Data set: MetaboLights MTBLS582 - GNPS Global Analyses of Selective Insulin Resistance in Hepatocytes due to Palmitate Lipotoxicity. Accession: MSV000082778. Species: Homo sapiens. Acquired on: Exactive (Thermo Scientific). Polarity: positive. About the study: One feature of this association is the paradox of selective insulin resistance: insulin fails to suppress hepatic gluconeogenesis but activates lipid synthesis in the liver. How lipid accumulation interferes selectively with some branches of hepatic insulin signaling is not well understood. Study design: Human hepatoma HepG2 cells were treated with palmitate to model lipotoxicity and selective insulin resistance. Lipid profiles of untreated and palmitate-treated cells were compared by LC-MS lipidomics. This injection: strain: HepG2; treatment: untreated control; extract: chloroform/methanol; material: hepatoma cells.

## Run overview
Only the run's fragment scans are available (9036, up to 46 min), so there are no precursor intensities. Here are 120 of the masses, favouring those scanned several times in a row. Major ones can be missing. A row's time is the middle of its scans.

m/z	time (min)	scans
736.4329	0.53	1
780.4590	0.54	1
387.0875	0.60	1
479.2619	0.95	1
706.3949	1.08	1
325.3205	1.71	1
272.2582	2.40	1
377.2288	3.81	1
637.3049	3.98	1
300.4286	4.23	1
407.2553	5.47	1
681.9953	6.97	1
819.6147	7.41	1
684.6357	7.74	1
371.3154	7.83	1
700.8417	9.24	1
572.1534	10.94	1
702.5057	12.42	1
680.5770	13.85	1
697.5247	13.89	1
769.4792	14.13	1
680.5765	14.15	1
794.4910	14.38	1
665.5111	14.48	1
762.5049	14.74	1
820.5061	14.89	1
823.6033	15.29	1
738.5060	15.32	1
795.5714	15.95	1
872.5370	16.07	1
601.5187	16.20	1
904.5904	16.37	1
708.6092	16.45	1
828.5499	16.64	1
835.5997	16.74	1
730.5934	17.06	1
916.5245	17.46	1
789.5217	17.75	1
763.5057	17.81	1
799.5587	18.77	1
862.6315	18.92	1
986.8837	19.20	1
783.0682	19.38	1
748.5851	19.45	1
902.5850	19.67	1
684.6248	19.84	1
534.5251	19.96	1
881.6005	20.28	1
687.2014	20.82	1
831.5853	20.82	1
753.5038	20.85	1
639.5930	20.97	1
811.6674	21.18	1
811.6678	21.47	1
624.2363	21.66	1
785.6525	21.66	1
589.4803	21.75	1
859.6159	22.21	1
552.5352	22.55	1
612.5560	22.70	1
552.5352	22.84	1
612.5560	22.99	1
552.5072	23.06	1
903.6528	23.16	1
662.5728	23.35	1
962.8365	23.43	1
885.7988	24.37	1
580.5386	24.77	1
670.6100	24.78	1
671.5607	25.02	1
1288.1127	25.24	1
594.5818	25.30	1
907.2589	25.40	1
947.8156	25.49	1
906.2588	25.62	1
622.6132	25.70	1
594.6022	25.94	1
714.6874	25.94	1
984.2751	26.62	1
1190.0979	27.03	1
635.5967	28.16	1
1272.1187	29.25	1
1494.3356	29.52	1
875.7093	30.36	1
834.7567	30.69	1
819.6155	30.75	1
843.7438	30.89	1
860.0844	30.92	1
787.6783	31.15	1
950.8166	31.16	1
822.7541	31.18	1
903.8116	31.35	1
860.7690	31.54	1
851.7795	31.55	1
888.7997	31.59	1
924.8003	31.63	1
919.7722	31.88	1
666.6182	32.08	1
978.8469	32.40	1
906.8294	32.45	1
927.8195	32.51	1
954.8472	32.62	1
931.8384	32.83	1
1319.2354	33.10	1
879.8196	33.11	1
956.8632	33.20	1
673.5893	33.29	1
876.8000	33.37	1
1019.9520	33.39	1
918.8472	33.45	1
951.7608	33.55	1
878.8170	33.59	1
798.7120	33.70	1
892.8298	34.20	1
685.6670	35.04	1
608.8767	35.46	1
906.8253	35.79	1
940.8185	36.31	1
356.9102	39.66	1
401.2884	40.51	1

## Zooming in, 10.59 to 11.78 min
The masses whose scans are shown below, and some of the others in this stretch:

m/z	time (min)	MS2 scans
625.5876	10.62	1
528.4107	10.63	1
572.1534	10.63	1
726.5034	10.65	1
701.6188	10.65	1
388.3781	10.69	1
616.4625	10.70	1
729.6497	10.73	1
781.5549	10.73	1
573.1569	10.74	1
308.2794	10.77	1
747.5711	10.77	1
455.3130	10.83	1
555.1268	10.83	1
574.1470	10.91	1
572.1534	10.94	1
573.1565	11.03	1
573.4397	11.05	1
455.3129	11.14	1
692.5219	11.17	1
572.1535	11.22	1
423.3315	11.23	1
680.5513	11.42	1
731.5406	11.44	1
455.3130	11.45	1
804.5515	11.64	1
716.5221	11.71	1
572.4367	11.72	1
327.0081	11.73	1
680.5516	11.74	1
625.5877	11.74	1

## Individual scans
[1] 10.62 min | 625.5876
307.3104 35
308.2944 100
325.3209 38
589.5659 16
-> The ion is C38H77N2O4+.

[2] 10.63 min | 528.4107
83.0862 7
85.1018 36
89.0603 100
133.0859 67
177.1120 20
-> [M+NH4]+ of C26H54O9; a weak lead is CCCCCCCCCCOCCOCCOCCOCCOCCOCCOCCOCCO or something close to it. Class: Organooxygen compounds.
Candidates for C26H54O9 [M+NH4]+, with the chance of each: CCCCCCCCCCOCCOCCOCCOCCOCCOCCOCCOCCO (0.47); CC(C)CCCCCCCOCCOCCOCCOCCOCCOCCOCCOCCO (0.08); CCCCCC(CCC)COCCOCCOCCOCCOCCOCCOCCOCCO (0.04); other (0.41)
Annotated peaks: m/z 177.1120 C8H17O4+; m/z 133.0859 C6H13O3+; m/z 89.0603 C4H9O2+; m/z 85.1018 C6H13+; m/z 83.0862 C6H11+

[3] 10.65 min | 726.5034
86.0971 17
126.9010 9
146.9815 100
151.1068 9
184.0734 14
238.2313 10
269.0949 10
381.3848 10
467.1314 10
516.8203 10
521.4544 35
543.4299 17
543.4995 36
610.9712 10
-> Probably PC 30:1, C38H74NO8P, as [M+Na]+.
Annotated peaks: m/z 543.4995 C33H67O5+; m/z 521.4544 C31H62NaO4+; m/z 146.9815 C2H5NaO4P+; m/z 86.0971 C5H12N+

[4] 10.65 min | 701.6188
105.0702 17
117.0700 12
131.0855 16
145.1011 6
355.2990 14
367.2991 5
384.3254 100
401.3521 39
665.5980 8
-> Best ion formula, uncertain: C44H81N2O4+. Class: Fatty Acyls.
Candidates for C44H80N2O4 [M+H]+, with the chance of each: CCCCCCC(O)CCCCCCCCCCC(=O)NCc1cccc(CNC(=O)CCCCCCCCCCC(O)CCCCCC)c1 (0.33); other (0.67)
Annotated peaks: m/z 145.1011 C11H13+; m/z 131.0855 C10H11+; m/z 117.0700 C9H9+; m/z 105.0702 C8H9+

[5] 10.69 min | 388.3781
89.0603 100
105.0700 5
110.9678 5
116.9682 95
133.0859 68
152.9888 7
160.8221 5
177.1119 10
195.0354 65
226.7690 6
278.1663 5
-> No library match. Formula: undetermined. By mass alone: 133.0859 C6H13O3+, 105.0700 C8H9+, 89.0603 C4H9O2+. Often a marker: 133.0859 (polyethylene glycol unit), 89.0603 (polyethylene glycol unit); isomers are possible.

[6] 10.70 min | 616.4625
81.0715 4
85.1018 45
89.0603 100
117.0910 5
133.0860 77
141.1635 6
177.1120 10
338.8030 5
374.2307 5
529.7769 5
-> [M+NH4]+ of C30H62O11; a weak lead is CCCCCCCCCCOCCOCCOCCOCCOCCOCCOCCOCCOCCOCCO or something close to it. Class: Organooxygen compounds.
Candidates for C30H62O11 [M+NH4]+, with the chance of each: CCCCCCCCCCOCCOCCOCCOCCOCCOCCOCCOCCOCCOCCO (0.36); other (0.64)
Annotated peaks: m/z 177.1120 C8H17O4+; m/z 141.1635 C10H21+; m/z 133.0860 C6H13O3+; m/z 117.0910 C6H13O2+; m/z 89.0603 C4H9O2+; m/z 85.1018 C6H13+

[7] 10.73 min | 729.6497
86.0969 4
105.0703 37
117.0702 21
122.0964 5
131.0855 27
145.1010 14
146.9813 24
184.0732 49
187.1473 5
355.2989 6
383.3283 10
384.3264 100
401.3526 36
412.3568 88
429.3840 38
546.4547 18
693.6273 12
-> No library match. Formula: undetermined. By mass alone: 131.0855 C10H11+, 117.0702 C9H9+, 105.0703 C8H9+.

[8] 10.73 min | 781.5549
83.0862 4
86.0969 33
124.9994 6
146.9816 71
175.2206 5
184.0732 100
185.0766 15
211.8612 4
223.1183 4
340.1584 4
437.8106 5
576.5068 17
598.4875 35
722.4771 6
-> The ion is C42H80NNaO8P+. Class: Glycerophospholipids. The selected precursor is its M+1 isotope peak.

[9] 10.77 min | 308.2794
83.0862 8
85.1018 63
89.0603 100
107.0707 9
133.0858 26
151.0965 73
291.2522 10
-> [M+NH4]+ of C16H34O4; a weak lead is 2-[2-(2-decoxyethoxy)ethoxy]ethanol, CCCCCCCCCCOCCOCCOCCO or something close to it. Class: Organooxygen compounds.
Candidates for C16H34O4 [M+NH4]+, with the chance of each: 2-[2-(2-decoxyethoxy)ethoxy]ethanol, CCCCCCCCCCOCCOCCOCCO (0.44); 2-[2-[2-(8-methylnonoxy)ethoxy]ethoxy]ethanol, CC(C)CCCCCCCOCCOCCOCCO (0.11); other (0.45)
Annotated peaks: m/z 151.0965 C6H15O4+; m/z 107.0707 C4H11O3+; m/z 85.1018 C6H13+; m/z 83.0862 C6H11+

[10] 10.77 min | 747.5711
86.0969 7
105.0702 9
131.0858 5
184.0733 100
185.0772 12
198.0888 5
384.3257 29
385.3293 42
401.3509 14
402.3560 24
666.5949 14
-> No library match. Formula: undetermined. By mass alone: 105.0702 C8H9+, 86.0969 C5H12N+.

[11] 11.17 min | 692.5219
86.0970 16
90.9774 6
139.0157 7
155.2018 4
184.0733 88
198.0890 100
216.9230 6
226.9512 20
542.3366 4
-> phosphatidylcholine; PC 29:0; C37H74NO8P; [M+H]+.
Annotated peaks: m/z 198.0890 C6H17NO4P+; m/z 184.0733 C5H15NO4P+; m/z 139.0157 C3H8O4P+; m/z 86.0970 C5H12N+

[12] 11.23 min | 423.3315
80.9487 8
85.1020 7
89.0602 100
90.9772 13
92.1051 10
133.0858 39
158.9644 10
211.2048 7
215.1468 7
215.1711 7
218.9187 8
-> The ion is C22H47O7+. This ion alone may not settle the call.
Annotated peaks: m/z 133.0858 C6H13O3+; m/z 89.0602 C4H9O2+; m/z 85.1020 C6H13+

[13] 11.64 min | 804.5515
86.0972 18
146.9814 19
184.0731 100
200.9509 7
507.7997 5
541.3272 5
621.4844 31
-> Lipid PC 38:7 (C46H78NO8P, [M+H]+); chains and positions are not fixed.
Annotated peaks: m/z 184.0731 C5H15NO4P+; m/z 86.0972 C5H12N+

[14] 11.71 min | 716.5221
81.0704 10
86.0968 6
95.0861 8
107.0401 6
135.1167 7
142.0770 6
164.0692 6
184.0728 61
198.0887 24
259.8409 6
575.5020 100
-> Formula only (level 4): ion C39H75NO8P+; adduct uncertain.
Annotated peaks: m/z 198.0887 C10H14O4+•; m/z 135.1167 C10H15+; m/z 95.0861 C7H11+; m/z 86.0968 C5H12N+; m/z 81.0704 C6H9+

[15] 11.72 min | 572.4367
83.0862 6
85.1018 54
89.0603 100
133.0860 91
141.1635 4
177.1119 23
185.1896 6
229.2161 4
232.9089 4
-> [M+NH4]+ of C28H58O10; a weak lead is CCCCCCCCCCOCCOCCOCCOCCOCCOCCOCCOCCOCCO or something close to it. Class: Organooxygen compounds.
Candidates for C28H58O10 [M+NH4]+, with the chance of each: CCCCCCCCCCOCCOCCOCCOCCOCCOCCOCCOCCOCCO (0.32); CC(C)CCCCCCCOCCOCCOCCOCCOCCOCCOCCOCCOCCO (0.04); other (0.64)
Annotated peaks: m/z 229.2161 C14H29O2+; m/z 177.1119 C8H17O4+; m/z 141.1635 C10H21+; m/z 133.0860 C6H13O3+; m/z 89.0603 C4H9O2+; m/z 85.1018 C6H13+; m/z 83.0862 C6H11+

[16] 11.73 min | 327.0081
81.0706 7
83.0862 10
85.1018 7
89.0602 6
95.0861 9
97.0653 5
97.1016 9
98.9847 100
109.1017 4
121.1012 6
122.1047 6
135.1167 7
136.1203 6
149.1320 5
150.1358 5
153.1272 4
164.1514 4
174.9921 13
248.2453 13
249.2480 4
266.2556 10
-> Best ion formula, uncertain: C9H19Cl3O4P+.

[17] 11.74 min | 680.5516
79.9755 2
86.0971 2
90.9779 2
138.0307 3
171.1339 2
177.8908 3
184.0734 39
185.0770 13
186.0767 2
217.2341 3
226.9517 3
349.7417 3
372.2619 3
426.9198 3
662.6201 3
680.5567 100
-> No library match. Formula: undetermined. By mass alone: 138.0307 C5H4N3O2+, 86.0971 C5H12N+.

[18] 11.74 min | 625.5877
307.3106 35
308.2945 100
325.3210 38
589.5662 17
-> The ion is C38H77N2O4+.

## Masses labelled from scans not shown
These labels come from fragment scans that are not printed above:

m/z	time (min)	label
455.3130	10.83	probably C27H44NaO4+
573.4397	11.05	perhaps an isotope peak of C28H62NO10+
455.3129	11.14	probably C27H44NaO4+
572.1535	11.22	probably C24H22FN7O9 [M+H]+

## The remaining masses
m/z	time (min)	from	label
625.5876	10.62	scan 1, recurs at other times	probably C38H77N2O4+ (perhaps background, or a peak's tail)
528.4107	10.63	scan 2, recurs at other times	tentatively CCCCCCCCCCOCCOCCOCCOCCOCCOCCOCCOCCO or an isomer, C26H54O9 [M+NH4]+, usually a lab contaminant (perhaps background, or a peak's tail)
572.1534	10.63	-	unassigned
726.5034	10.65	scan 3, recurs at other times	likely PC 30:1, C38H74NO8P [M+Na]+ (perhaps background, or a peak's tail)
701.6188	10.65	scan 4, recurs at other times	tentatively C44H81N2O4+ (perhaps background, or a peak's tail)
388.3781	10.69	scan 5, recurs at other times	unassigned (perhaps background, or a peak's tail)
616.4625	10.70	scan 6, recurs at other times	tentatively CCCCCCCCCCOCCOCCOCCOCCOCCOCCOCCOCCOCCOCCO or an isomer, C30H62O11 [M+NH4]+, usually a lab contaminant (perhaps background, or a peak's tail)
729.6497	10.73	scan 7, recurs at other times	unassigned (perhaps background, or a peak's tail)
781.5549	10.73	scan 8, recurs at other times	perhaps an isotope peak of C42H80NNaO8P+ (perhaps background, or a peak's tail)
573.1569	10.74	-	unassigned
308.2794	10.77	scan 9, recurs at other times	tentatively 2-[2-(2-decoxyethoxy)ethoxy]ethanol or an isomer, C16H34O4 [M+NH4]+, usually a lab contaminant (perhaps background, or a peak's tail)
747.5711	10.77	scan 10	unassigned
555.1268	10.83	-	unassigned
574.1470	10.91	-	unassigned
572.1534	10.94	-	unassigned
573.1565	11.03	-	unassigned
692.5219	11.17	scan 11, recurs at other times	PC 29:0, C37H74NO8P [M+H]+ (perhaps background, or a peak's tail)
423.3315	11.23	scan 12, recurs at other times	probably C22H47O7+ (perhaps background, or a peak's tail)
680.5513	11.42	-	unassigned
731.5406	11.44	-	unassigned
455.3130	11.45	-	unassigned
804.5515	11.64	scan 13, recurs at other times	PC 38:7, C46H78NO8P [M+H]+ (perhaps background, or a peak's tail)
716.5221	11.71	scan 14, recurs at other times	C39H75NO8P+ (perhaps background, or a peak's tail)
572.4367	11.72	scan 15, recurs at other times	tentatively CCCCCCCCCCOCCOCCOCCOCCOCCOCCOCCOCCOCCO or an isomer, C28H58O10 [M+NH4]+, usually a lab contaminant (perhaps background, or a peak's tail)
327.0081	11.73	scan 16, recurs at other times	tentatively C9H19Cl3O4P+ (perhaps background, or a peak's tail)
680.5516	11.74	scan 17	unassigned
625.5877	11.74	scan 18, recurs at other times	probably C38H77N2O4+ (perhaps background, or a peak's tail)